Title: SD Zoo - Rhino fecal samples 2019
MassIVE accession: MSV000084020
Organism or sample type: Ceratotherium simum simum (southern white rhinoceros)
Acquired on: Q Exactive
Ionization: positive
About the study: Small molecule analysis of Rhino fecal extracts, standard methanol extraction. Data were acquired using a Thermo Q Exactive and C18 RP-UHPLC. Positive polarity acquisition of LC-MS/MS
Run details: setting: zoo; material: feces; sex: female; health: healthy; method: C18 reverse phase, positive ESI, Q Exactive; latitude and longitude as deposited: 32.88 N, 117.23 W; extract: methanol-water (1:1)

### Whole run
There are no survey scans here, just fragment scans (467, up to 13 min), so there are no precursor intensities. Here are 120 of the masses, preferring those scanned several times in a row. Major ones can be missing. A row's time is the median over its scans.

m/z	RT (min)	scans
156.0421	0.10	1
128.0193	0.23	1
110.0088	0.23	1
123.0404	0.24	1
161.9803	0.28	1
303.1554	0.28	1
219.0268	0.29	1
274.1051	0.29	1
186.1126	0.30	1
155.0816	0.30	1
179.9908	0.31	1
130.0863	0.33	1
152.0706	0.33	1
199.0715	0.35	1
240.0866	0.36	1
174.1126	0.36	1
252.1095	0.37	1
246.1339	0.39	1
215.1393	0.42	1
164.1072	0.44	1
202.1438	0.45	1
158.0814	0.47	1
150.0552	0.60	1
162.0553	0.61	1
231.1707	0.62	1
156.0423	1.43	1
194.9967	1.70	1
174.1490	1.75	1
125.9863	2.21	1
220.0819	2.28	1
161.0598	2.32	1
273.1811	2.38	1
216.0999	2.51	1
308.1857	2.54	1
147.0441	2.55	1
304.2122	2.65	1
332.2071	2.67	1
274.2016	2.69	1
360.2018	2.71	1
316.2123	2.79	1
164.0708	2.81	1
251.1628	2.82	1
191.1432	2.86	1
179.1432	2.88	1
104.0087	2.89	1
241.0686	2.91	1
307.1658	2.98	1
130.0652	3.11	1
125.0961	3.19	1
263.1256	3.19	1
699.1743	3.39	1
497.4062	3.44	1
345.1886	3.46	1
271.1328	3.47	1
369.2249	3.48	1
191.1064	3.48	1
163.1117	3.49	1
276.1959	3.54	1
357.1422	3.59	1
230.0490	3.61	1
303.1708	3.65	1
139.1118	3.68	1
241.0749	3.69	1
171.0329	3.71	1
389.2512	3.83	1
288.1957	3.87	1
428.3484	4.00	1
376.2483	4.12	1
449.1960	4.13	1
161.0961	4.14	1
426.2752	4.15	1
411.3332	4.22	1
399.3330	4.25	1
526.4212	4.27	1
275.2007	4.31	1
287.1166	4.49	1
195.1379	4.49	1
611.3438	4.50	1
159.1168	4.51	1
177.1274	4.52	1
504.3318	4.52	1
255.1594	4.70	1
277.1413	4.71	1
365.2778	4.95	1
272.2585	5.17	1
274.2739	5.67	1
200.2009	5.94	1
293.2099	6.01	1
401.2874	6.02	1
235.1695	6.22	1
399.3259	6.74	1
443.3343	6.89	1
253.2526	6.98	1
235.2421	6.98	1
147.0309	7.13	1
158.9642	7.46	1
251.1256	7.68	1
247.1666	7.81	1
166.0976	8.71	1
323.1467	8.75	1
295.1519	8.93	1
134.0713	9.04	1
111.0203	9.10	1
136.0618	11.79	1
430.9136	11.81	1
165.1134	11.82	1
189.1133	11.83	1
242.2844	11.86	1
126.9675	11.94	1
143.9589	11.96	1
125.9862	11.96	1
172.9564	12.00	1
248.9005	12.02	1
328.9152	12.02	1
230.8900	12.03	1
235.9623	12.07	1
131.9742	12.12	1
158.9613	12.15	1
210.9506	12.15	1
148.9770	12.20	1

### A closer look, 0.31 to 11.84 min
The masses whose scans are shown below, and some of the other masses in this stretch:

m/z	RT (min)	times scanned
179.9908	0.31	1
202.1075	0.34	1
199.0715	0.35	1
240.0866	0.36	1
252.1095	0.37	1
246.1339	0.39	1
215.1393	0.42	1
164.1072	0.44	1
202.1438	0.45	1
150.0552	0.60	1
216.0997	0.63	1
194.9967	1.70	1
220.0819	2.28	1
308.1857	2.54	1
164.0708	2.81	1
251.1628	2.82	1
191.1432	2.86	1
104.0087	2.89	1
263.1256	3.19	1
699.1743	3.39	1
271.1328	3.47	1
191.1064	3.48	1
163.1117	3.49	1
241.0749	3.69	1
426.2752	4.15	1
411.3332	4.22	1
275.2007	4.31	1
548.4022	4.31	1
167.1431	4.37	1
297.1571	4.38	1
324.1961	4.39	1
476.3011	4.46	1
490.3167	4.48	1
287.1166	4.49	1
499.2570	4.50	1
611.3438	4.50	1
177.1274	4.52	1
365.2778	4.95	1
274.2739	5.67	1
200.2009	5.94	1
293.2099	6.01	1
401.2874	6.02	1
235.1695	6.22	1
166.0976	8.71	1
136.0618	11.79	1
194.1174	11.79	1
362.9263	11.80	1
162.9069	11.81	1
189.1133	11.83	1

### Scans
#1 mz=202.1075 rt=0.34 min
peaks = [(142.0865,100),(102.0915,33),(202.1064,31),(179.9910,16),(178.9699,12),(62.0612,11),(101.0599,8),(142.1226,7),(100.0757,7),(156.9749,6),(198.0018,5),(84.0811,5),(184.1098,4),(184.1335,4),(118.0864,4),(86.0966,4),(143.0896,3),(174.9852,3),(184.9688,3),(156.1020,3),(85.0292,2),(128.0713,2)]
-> C9H16NO4+; most likely C9H15NO4 as [M+H]+. No structure assigned.
Peaks: 84.0811: C5H10N+; 100.0757: C5H10NO+; 101.0599: C5H9O2+; 102.0915: C5H12NO+; 142.0865: C7H12NO2+ (C2H4O2 lost); 202.1064: precursor

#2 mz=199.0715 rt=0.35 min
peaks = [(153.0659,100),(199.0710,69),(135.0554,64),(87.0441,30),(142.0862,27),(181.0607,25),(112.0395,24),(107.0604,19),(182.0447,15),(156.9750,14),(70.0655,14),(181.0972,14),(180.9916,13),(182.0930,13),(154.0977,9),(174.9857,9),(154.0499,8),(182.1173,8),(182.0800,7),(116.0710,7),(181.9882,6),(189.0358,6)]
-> C8H11N2O4+; most likely C8H10N2O4 as [M+H]+. No structure assigned.
Peaks: 70.0655: C4H8N+; 87.0441: C4H7O2+; 107.0604: C6H7N2+ (C2H4O4 lost); 112.0395: C5H6NO2+ (C3H5NO2 lost); 116.0710: C5H10NO2+ (C3HNO2 lost); 135.0554: C7H7N2O+ (CH2O2 + H2O lost); 153.0659: C7H9N2O2+ (CH2O2 lost); 154.0499: C7H8NO3+ (CH3NO lost); 181.0607: C8H9N2O3+ (H2O lost); 182.0447: C8H8NO4+ (NH3 lost); 199.0710: precursor

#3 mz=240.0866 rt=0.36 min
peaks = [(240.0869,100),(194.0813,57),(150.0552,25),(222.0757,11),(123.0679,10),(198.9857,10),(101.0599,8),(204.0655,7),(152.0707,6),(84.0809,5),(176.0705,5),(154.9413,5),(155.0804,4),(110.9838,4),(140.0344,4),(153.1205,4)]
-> C11H14NO5+; most likely C11H13NO5 as [M+H]+. No structure assigned.
Peaks: 84.0809: C5H10N+; 101.0599: C5H9O2+; 123.0679: C7H9NO+•; 140.0344: C6H6NO3+; 150.0552: C8H8NO2+ (C3H6O3 lost); 152.0707: C8H10NO2+ (C3H4O3 lost); 176.0705: C10H10NO2+ (CH2O2 + H2O lost); 194.0813: C10H12NO3+ (CH2O2 lost); 204.0655: C11H10NO3+ (2 H2O lost); 222.0757: C11H12NO4+ (H2O lost); 240.0869: precursor

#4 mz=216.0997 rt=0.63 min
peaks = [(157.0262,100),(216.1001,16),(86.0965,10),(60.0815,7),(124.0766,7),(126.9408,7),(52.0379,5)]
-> C11H15NNaO2+; most likely C11H15NO2 as [M+Na]+. No structure assigned.
Peaks: 60.0815: C3H10N+; 86.0965: C5H12N+; 124.0766: C7H10NO+ (C4H5NaO lost); 157.0262: C8H6NaO2+ (C3H9N lost); 216.1001: precursor

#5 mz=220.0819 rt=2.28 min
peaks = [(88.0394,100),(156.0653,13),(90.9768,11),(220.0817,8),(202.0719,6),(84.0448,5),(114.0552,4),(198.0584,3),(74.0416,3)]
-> C8H14NO6+; most likely C8H13NO6 as [M+H]+. No structure assigned.
Structure candidates for C8H13NO6 [M+H]+, most likely first: CNC(C(=O)O)C(CCC(=O)O)C(=O)O (in silico), p=0.11; something else, p=0.89
Peaks: 84.0448: C4H6NO+; 88.0394: C3H6NO2+; 156.0653: C7H10NO3+ (CH2O2 + H2O lost); 202.0719: C8H12NO5+ (H2O lost); 220.0817: precursor

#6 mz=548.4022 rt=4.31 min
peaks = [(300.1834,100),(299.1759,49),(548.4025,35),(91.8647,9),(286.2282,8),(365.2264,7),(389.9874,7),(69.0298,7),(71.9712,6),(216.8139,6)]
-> Formula: undetermined. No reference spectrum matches.

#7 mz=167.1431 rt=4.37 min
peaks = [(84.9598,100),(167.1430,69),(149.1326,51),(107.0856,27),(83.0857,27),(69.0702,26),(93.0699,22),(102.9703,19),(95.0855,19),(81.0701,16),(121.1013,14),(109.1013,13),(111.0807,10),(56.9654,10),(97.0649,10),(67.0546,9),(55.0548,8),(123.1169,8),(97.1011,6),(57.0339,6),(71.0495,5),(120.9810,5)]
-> Composition C11H19O+; not identified further.
Peaks: 55.0548: C4H7+; 57.0339: C3H5O+; 67.0546: C5H7+; 69.0702: C5H9+ (C6H10O lost); 71.0495: C4H7O+ (C7H12 lost); 81.0701: C6H9+ (C5H10O lost); 83.0857: C6H11+ (C5H8O lost); 93.0699: C7H9+ (C4H10O lost); 95.0855: C7H11+ (C4H8O lost); 97.0649: C6H9O+ (C5H10 lost); 97.1011: C7H13+ (C4H6O lost); 107.0856: C8H11+ (C3H8O lost); 109.1013: C8H13+ (C3H6O lost); 111.0807: C7H11O+ (C4H8 lost); 121.1013: C9H13+ (C2H6O lost); 123.1169: C9H15+ (C2H4O lost); 149.1326: C11H17+ (H2O lost); 167.1430: precursor

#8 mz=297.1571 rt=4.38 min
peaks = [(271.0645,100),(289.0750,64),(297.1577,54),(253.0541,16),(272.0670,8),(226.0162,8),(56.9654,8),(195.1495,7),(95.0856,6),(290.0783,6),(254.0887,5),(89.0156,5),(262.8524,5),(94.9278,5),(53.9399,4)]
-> Reads as magnesium adduct ion (MgC9H27N3O4S+).

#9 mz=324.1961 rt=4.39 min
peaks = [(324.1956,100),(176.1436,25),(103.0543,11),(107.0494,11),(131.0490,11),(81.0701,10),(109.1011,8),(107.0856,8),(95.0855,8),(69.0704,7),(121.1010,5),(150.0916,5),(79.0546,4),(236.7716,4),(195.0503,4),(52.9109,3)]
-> Composition C21H26NO2+; not identified further. This scan alone may not settle the call.
Peaks: 69.0704: C5H9+; 79.0546: C6H7+; 81.0701: C6H9+; 95.0855: C7H11+; 103.0543: C8H7+; 107.0494: C7H7O+; 107.0856: C8H11+; 109.1011: C8H13+; 121.1010: C9H13+; 131.0490: C9H7O+; 150.0916: C9H12NO+; 176.1436: C12H18N+; 324.1956: precursor

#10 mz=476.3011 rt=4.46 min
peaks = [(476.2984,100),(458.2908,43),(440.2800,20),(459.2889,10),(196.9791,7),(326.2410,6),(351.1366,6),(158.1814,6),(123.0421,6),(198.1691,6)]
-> Composition C27H42NO6+; not identified further. This scan alone may not settle the call.
Structure candidates for C27H43NO7 [M+H-H2O]+, most likely first: Zygadenine, CC1CCC2N(C1)CC1C(C(O)C(O)C3(O)C1CC14OC5(O)C(O)CCC1(C)C5CCC34)C2(C)O, p=0.11; something else, p=0.89
Peaks: 440.2800: C27H38NO4+ (2 H2O lost); 458.2908: C27H40NO5+ (H2O lost); 476.2984: precursor

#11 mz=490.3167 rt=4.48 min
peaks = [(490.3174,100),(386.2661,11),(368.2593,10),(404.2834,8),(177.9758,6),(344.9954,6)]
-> Tentative composition C28H44NO6+. This scan alone may not settle the call.
Peaks: 368.2593: C24H34NO2+; 490.3174: precursor

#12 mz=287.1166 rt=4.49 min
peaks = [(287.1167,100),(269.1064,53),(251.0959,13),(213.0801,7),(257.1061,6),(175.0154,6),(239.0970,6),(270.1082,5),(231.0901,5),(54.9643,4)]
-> Likely metal adduct ion.

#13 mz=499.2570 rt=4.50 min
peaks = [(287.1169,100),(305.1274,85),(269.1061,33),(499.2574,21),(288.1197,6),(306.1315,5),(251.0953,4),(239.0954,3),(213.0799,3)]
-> Tentative composition C29H36N2NaO4+. Another ion of the same compound would help confirm this.

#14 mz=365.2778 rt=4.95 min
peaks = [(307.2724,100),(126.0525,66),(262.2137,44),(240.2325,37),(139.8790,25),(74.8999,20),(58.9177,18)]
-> Lauramidopropyl betaine, CCCCCCCCCCCC(=O)NCCC[N+](C)(C)CC(=O)[O-] or a close isomer (C19H38N2O3, [M+Na]+).
Peaks: 126.0525: C4H9NNaO2+; 240.2325: C15H30NO+; 262.2137: C15H29NNaO+; 307.2724: C17H36N2NaO+ (C2H2O2 lost)

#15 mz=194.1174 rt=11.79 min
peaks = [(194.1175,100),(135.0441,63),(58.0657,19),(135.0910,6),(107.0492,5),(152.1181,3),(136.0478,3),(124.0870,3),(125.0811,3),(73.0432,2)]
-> [M]+ of C11H16NO2; best candidate, uncertain: (4-carboxyphenyl)methyl-trimethylazanium, C[N+](C)(C)Cc1ccc(C(=O)O)cc1.
Structure candidates for C11H16NO2 [M]+, most likely first: (4-carboxyphenyl)methyl-trimethylazanium, C[N+](C)(C)Cc1ccc(C(=O)O)cc1, p=0.56; (3-carboxyphenyl)methyl-trimethylazanium, C[N+](C)(C)Cc1cccc(C(=O)O)c1, p=0.06; something else, p=0.38
Peaks: 58.0657: C3H8N+; 107.0492: C7H7O+ (C4H9NO lost); 135.0441: C8H7O2+ (C3H9N lost); 194.1175: precursor

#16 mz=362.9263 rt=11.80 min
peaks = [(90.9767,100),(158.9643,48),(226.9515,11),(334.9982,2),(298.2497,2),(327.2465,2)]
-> Likely salt cluster ion.

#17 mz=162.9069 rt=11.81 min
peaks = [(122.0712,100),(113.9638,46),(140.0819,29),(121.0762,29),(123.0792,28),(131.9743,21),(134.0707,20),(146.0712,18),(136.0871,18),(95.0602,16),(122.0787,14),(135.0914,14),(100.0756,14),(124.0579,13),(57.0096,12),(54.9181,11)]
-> Likely inorganic or metal-containing ion. This scan alone may not settle the call.

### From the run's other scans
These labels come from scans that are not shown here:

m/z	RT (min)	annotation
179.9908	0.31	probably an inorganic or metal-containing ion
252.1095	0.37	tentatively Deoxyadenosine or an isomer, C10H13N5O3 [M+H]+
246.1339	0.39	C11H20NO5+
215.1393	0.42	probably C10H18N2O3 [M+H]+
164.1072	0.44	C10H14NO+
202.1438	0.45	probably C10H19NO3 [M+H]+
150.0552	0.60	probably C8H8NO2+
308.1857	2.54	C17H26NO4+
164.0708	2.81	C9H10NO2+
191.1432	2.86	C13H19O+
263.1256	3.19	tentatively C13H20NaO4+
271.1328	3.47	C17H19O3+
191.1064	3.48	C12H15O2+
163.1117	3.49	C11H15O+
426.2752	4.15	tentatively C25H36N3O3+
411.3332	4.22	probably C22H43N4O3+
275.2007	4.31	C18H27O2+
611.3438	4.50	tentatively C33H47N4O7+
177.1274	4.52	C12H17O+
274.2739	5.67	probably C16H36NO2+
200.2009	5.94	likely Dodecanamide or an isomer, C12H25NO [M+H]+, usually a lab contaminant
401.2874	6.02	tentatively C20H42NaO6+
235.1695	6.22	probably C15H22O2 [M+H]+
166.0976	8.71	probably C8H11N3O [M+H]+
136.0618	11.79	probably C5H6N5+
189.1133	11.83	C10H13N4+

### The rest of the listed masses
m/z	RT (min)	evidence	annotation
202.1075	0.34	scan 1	probably C9H15NO4 [M+H]+
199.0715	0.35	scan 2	probably C8H10N2O4 [M+H]+
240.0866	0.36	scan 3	probably C11H13NO5 [M+H]+
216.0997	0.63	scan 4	probably C11H15NO2 [M+Na]+
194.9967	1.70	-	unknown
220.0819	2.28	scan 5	probably C8H13NO6 [M+H]+
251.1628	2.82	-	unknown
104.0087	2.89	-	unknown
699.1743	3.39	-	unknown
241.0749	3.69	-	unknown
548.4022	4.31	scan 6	unknown
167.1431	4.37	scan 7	C11H19O+
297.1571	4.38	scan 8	probably a magnesium adduct ion
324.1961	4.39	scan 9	probably C21H26NO2+
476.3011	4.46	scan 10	probably C27H42NO6+
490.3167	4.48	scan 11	tentatively C28H44NO6+
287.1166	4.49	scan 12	probably a metal adduct ion
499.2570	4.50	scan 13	tentatively C29H36N2NaO4+
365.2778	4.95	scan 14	Lauramidopropyl betaine or an isomer, C19H38N2O3 [M+Na]+, usually a lab contaminant
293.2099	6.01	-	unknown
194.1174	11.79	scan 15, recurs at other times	tentatively (4-carboxyphenyl)methyl-trimethylazanium, C11H16NO2 [M]+, usually a lab contaminant (perhaps background, or a peak's tail)
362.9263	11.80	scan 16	probably a salt cluster ion
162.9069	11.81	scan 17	probably an inorganic or metal-containing ion